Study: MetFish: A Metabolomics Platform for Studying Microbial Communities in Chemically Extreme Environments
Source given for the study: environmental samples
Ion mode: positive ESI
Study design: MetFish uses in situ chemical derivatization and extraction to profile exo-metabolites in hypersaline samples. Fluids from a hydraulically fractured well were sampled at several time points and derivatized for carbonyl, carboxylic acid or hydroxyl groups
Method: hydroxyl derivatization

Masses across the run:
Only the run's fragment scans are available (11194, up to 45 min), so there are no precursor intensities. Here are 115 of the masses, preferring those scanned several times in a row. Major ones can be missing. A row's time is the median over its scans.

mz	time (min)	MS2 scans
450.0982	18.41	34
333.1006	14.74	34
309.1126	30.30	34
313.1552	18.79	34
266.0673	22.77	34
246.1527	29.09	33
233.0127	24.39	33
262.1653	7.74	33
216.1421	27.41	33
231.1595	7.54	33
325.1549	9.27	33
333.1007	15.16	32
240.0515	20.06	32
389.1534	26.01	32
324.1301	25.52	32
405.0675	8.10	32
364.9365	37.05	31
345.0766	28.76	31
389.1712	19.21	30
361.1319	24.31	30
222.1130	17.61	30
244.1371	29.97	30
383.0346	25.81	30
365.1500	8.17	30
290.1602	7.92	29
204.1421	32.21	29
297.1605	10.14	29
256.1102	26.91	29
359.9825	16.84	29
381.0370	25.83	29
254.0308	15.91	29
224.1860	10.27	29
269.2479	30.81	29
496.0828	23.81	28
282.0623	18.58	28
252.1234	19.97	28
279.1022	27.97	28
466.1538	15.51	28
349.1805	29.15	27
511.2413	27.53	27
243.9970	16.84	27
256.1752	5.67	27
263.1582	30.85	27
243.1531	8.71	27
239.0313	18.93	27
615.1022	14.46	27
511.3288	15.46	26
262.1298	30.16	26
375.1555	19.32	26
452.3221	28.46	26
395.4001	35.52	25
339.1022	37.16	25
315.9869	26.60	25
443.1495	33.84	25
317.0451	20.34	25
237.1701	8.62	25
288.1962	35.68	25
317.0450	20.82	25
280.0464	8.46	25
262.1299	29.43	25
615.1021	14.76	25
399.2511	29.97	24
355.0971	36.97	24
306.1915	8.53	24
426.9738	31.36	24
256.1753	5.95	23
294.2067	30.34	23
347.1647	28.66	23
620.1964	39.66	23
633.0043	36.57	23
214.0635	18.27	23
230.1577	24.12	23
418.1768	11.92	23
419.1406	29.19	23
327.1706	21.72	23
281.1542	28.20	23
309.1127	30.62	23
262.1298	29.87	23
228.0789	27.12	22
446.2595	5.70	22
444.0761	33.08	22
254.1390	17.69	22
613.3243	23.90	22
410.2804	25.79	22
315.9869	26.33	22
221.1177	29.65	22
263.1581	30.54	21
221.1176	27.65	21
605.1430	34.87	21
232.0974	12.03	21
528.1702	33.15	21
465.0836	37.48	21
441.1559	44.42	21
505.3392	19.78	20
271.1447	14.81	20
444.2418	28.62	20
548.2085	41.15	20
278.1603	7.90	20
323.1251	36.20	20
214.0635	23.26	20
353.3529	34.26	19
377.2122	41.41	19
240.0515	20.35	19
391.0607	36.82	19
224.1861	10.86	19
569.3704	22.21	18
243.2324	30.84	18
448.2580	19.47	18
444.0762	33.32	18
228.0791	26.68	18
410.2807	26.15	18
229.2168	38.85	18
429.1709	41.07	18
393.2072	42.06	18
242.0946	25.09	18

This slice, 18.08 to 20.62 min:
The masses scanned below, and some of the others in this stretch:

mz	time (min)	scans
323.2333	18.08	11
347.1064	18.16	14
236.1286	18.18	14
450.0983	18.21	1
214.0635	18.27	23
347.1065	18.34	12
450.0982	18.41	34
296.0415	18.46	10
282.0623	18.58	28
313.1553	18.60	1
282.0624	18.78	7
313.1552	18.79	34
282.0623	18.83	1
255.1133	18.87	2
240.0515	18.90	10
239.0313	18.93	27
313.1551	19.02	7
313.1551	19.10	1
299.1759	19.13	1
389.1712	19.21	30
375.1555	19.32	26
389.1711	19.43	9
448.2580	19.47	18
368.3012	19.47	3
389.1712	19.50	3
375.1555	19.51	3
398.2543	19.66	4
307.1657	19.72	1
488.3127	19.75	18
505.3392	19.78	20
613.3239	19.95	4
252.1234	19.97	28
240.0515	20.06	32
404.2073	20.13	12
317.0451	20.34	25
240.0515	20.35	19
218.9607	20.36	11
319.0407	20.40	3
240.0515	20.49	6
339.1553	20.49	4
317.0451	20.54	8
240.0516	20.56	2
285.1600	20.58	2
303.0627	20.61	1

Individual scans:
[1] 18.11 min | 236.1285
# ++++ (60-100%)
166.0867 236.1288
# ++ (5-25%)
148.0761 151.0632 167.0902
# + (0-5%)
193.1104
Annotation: C13H18NO3+; most likely C13H17NO3 as [M+H]+. No structure assigned. Estimated probability 0.76.
Possible structures for C13H17NO3 [M+H]+ (probability):
  CN(C)c1ccc(C(=O)OCC=CCO)cc1 (in silico) 0.09
  CC(=O)C(C)OC(=O)c1ccc(N(C)C)cc1 (in silico) 0.03
  not listed 0.88
Peak assignments:
  236.1288 = C13H18NO3+ (precursor)
  166.0867 = C9H12NO2+
  151.0632 = C8H9NO2+•
  148.0761 = C9H10NO+

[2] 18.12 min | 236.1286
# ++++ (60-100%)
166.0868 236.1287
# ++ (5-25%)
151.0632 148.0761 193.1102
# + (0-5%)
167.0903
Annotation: C13H18NO3+; most likely C13H17NO3 as [M+H]+. No structure assigned. Estimated probability 0.76.
Possible structures for C13H17NO3 [M+H]+ (probability):
  CN(C)c1ccc(C(=O)OCC=CCO)cc1 (in silico) 0.09
  CC(=O)C(C)OC(=O)c1ccc(N(C)C)cc1 (in silico) 0.03
  not listed 0.88
Peak assignments:
  236.1287 = C13H18NO3+ (precursor)
  166.0868 = C9H12NO2+
  151.0632 = C8H9NO2+•
  148.0761 = C9H10NO+

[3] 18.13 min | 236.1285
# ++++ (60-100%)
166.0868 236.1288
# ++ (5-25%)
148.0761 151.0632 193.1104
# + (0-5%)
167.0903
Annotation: C13H18NO3+; most likely C13H17NO3 as [M+H]+. No structure assigned. Estimated probability 0.76.
Possible structures for C13H17NO3 [M+H]+ (probability):
  CN(C)c1ccc(C(=O)OCC=CCO)cc1 (in silico) 0.09
  CC(=O)C(C)OC(=O)c1ccc(N(C)C)cc1 (in silico) 0.03
  not listed 0.88
Peak assignments:
  236.1288 = C13H18NO3+ (precursor)
  166.0868 = C9H12NO2+
  151.0632 = C8H9NO2+•
  148.0761 = C9H10NO+

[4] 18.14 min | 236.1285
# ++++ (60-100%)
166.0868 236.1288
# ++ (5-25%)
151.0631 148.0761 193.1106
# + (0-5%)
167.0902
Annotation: C13H18NO3+; most likely C13H17NO3 as [M+H]+. No structure assigned. Estimated probability 0.76.
Possible structures for C13H17NO3 [M+H]+ (probability):
  CN(C)c1ccc(C(=O)OCC=CCO)cc1 (in silico) 0.09
  CC(=O)C(C)OC(=O)c1ccc(N(C)C)cc1 (in silico) 0.03
  not listed 0.88
Peak assignments:
  236.1288 = C13H18NO3+ (precursor)
  166.0868 = C9H12NO2+
  151.0631 = C8H9NO2+•
  148.0761 = C9H10NO+

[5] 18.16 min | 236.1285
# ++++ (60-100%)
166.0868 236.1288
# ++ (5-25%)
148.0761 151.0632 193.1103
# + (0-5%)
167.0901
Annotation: C13H18NO3+; most likely C13H17NO3 as [M+H]+. No structure assigned. Estimated probability 0.76.
Possible structures for C13H17NO3 [M+H]+ (probability):
  CN(C)c1ccc(C(=O)OCC=CCO)cc1 (in silico) 0.09
  CC(=O)C(C)OC(=O)c1ccc(N(C)C)cc1 (in silico) 0.03
  not listed 0.88
Peak assignments:
  236.1288 = C13H18NO3+ (precursor)
  166.0868 = C9H12NO2+
  151.0632 = C8H9NO2+•
  148.0761 = C9H10NO+

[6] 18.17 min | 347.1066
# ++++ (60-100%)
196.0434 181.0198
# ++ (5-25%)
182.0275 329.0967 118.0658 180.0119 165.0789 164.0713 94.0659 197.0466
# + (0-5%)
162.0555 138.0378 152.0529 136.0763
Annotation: C17H19N2O4S+; most likely C17H18N2O4S as [M+H]+. No structure assigned. Estimated probability 0.73.
Peak assignments:
  329.0967 = C17H17N2O3S+
  196.0434 = C9H10NO2S+
  182.0275 = C8H8NO2S+
  181.0198 = C8H7NO2S+•
  180.0119 = C8H6NO2S+
  164.0713 = C9H10NO2+
  162.0555 = C9H8NO2+
  138.0378 = C7H8NS+
  118.0658 = C8H8N+
  94.0659 = C6H8N+

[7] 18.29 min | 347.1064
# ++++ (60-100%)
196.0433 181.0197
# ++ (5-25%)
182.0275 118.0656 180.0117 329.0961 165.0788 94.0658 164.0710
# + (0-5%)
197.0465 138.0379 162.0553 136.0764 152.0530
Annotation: C17H19N2O4S+; most likely C17H18N2O4S as [M+H]+. No structure assigned. Estimated probability 0.73.
Peak assignments:
  196.0433 = C9H10NO2S+
  182.0275 = C8H8NO2S+
  181.0197 = C8H7NO2S+•
  180.0117 = C8H6NO2S+
  164.0710 = C9H10NO2+
  162.0553 = C9H8NO2+
  138.0379 = C7H8NS+
  118.0656 = C8H8N+
  94.0658 = C6H8N+

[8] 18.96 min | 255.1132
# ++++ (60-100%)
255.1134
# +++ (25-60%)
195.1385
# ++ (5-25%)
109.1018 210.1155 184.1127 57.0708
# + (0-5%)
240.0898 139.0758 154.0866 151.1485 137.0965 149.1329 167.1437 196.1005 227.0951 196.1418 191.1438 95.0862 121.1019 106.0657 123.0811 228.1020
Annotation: Ion formula probably C15H15N2O2+.

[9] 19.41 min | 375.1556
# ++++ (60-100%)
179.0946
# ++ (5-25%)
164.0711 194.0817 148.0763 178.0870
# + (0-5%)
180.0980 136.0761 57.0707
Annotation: Best formula C19H22N2O6 as [M+H]+; not identified further.
Peak assignments:
  194.0817 = C10H12NO3+
  179.0946 = C10H13NO2+•
  178.0870 = C10H12NO2+
  164.0711 = C9H10NO2+
  148.0763 = C9H10NO+
  136.0761 = C8H10NO+

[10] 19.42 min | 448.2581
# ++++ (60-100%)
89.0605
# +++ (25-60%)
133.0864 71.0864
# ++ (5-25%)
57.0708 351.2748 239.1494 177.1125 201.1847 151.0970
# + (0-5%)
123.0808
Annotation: C18H42NO9S+; most likely C18H38O9S as [M+NH4]+. No structure assigned. Estimated probability 0.93.
Possible structures for C18H38O9S [M+NH4]+ (probability):
  CCCCCCCCOCCOCCOCCOCCOCCOS(=O)(=O)O 0.53
  not listed 0.47
Peak assignments:
  239.1494 = C10H23O6+
  177.1125 = C8H17O4+
  151.0970 = C6H15O4+
  133.0864 = C6H13O3+
  89.0605 = C4H9O2+
  71.0864 = C5H11+
  57.0708 = C4H9+

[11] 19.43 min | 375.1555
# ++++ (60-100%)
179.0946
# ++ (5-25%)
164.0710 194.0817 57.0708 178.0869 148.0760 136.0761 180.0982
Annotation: Best formula C19H22N2O6 as [M+H]+; not identified further.
Peak assignments:
  194.0817 = C10H12NO3+
  179.0946 = C10H13NO2+•
  178.0869 = C10H12NO2+
  164.0710 = C9H10NO2+
  148.0760 = C9H10NO+
  136.0761 = C8H10NO+
  57.0708 = C4H9+

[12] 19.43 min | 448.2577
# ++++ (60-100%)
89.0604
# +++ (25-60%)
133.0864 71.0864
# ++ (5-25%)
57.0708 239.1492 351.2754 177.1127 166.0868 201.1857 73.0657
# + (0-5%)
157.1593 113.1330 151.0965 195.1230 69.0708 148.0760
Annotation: C18H42NO9S+; most likely C18H38O9S as [M+NH4]+. No structure assigned. Estimated probability 0.93. Class: Organic sulfuric acids and derivatives.
Possible structures for C18H38O9S [M+NH4]+ (probability):
  CCCCCCCCOCCOCCOCCOCCOCCOS(=O)(=O)O 0.53
  not listed 0.47
Peak assignments:
  351.2754 = C18H39O6+
  201.1857 = C12H25O2+
  195.1230 = C8H19O5+
  177.1127 = C8H17O4+
  166.0868 = C9H12NO2+
  157.1593 = C10H21O+
  151.0965 = C6H15O4+
  133.0864 = C6H13O3+
  113.1330 = C8H17+
  89.0604 = C4H9O2+
  73.0657 = C4H9O+
  71.0864 = C5H11+
  57.0708 = C4H9+

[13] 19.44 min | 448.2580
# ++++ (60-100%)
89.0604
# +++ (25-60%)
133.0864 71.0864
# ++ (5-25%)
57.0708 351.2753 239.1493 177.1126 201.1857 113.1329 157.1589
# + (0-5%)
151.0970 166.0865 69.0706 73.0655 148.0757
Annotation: C18H42NO9S+; most likely C18H38O9S as [M+NH4]+. No structure assigned. Estimated probability 0.93.
Possible structures for C18H38O9S [M+NH4]+ (probability):
  CCCCCCCCOCCOCCOCCOCCOCCOS(=O)(=O)O 0.53
  not listed 0.47
Peak assignments:
  351.2753 = C18H39O6+
  201.1857 = C12H25O2+
  177.1126 = C8H17O4+
  166.0865 = C9H12NO2+
  157.1589 = C10H21O+
  151.0970 = C6H15O4+
  133.0864 = C6H13O3+
  113.1329 = C8H17+
  89.0604 = C4H9O2+
  71.0864 = C5H11+
  57.0708 = C4H9+

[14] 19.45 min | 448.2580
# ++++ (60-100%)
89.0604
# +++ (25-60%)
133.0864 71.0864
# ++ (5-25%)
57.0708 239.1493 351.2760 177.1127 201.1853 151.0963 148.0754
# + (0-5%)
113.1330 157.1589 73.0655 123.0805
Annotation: C18H42NO9S+; most likely C18H38O9S as [M+NH4]+. No structure assigned. Estimated probability 0.93. Class: Organic sulfuric acids and derivatives.
Possible structures for C18H38O9S [M+NH4]+ (probability):
  CCCCCCCCOCCOCCOCCOCCOCCOS(=O)(=O)O 0.53
  not listed 0.47
Peak assignments:
  351.2760 = C18H39O6+
  201.1853 = C12H25O2+
  177.1127 = C8H17O4+
  157.1589 = C10H21O+
  133.0864 = C6H13O3+
  123.0805 = C8H11O+
  113.1330 = C8H17+
  89.0604 = C4H9O2+
  73.0655 = C4H9O+
  71.0864 = C5H11+
  57.0708 = C4H9+

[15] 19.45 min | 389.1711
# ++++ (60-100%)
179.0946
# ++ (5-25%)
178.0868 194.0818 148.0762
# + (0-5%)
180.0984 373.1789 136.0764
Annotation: Best formula C20H24N2O6 as [M+H]+; not identified further.
Peak assignments:
  194.0818 = C10H12NO3+
  179.0946 = C10H13NO2+•
  178.0868 = C10H12NO2+
  148.0762 = C9H10NO+
  136.0764 = C8H10NO+

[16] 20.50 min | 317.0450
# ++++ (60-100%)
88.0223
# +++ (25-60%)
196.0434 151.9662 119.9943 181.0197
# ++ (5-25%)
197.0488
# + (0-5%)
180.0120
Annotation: Candidate ion formulas, none certain: C11H13N2O7S+ 0.40. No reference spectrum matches.

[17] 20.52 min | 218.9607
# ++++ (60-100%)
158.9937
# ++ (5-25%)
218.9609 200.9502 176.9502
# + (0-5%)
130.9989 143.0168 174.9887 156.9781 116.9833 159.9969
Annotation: Ion formula probably C7H7O2S3+. Estimated probability 0.67.
Possible structures for C7H6O2S3 [M+H]+ (probability):
  CC(=O)c1sc(=S)sc1C(C)=O (in silico) 0.12
  not listed 0.88
Peak assignments:
  218.9609 = C7H7O2S3+ (precursor)
  200.9502 = C7H5OS3+
  176.9502 = C5H5OS3+
  174.9887 = C6H7O2S2+
  158.9937 = C6H7OS2+
  143.0168 = C6H7O2S+
  130.9989 = C5H7S2+

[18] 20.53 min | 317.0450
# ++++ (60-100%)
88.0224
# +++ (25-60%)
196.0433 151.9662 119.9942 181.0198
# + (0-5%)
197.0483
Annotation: Candidate ion formulas, none certain: C11H13N2O7S+ 0.12. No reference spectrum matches.

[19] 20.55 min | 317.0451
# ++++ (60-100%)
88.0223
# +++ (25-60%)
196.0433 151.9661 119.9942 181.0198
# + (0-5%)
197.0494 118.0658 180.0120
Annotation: Candidate ion formulas, none certain: C11H13N2O7S+ 0.30. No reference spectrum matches.

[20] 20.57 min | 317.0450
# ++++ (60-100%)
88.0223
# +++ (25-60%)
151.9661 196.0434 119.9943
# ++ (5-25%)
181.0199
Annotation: Candidate ion formulas, none certain: C11H13N2O7S+ 0.41. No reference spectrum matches.

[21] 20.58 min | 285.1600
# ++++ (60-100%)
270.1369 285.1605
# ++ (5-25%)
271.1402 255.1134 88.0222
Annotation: C17H21N2O2+; most likely C17H20N2O2 as [M+H]+. No structure assigned.

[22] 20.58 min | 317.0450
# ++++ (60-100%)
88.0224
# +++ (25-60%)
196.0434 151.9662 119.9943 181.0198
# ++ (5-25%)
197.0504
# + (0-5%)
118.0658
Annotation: Candidate ion formulas, none certain: C11H13N2O7S+ 0.35. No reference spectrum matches.

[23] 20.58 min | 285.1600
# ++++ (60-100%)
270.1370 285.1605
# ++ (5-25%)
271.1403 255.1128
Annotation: C17H21N2O2+; most likely C17H20N2O2 as [M+H]+. No structure assigned. Estimated probability 0.76.
Peak assignments:
  285.1605 = C17H21N2O2+ (precursor)
  270.1370 = C16H18N2O2+•

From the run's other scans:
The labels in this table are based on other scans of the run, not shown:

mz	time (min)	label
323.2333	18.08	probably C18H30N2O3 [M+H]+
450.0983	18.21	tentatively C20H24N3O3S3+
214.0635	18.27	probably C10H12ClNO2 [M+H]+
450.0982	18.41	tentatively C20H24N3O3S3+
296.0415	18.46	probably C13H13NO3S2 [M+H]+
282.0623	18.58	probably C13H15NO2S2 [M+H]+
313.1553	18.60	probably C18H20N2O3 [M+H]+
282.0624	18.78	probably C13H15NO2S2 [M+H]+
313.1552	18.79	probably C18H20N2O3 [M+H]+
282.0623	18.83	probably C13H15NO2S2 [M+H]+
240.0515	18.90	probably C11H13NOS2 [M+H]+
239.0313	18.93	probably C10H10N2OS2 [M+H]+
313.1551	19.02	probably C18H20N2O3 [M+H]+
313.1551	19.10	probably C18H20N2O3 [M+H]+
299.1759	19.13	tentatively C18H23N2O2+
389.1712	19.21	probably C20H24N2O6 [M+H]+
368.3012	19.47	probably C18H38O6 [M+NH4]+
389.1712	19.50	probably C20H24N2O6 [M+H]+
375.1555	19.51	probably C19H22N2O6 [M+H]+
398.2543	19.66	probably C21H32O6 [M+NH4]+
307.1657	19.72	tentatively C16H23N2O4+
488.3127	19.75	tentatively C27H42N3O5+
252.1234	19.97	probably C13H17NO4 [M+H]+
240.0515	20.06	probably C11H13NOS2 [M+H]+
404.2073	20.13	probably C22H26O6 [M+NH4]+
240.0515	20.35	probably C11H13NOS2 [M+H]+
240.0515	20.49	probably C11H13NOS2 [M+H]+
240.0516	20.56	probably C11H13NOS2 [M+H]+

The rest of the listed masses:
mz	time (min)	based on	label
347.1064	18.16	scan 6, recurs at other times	probably C17H18N2O4S [M+H]+ (perhaps background, or a peak's tail)
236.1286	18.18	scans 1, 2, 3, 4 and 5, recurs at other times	probably C13H17NO3 [M+H]+ (perhaps background, or a peak's tail)
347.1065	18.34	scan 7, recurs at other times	probably C17H18N2O4S [M+H]+ (perhaps background, or a peak's tail)
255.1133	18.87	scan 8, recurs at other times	tentatively C15H15N2O2+ (perhaps background, or a peak's tail)
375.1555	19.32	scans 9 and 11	probably C19H22N2O6 [M+H]+
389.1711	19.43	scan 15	probably C20H24N2O6 [M+H]+
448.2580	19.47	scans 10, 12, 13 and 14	probably C18H38O9S [M+NH4]+
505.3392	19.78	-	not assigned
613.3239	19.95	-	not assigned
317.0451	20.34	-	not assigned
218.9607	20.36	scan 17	tentatively C7H7O2S3+
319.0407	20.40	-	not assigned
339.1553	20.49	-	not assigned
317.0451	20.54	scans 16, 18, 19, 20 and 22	not assigned
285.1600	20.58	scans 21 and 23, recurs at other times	probably C17H20N2O2 [M+H]+ (perhaps background, or a peak's tail)
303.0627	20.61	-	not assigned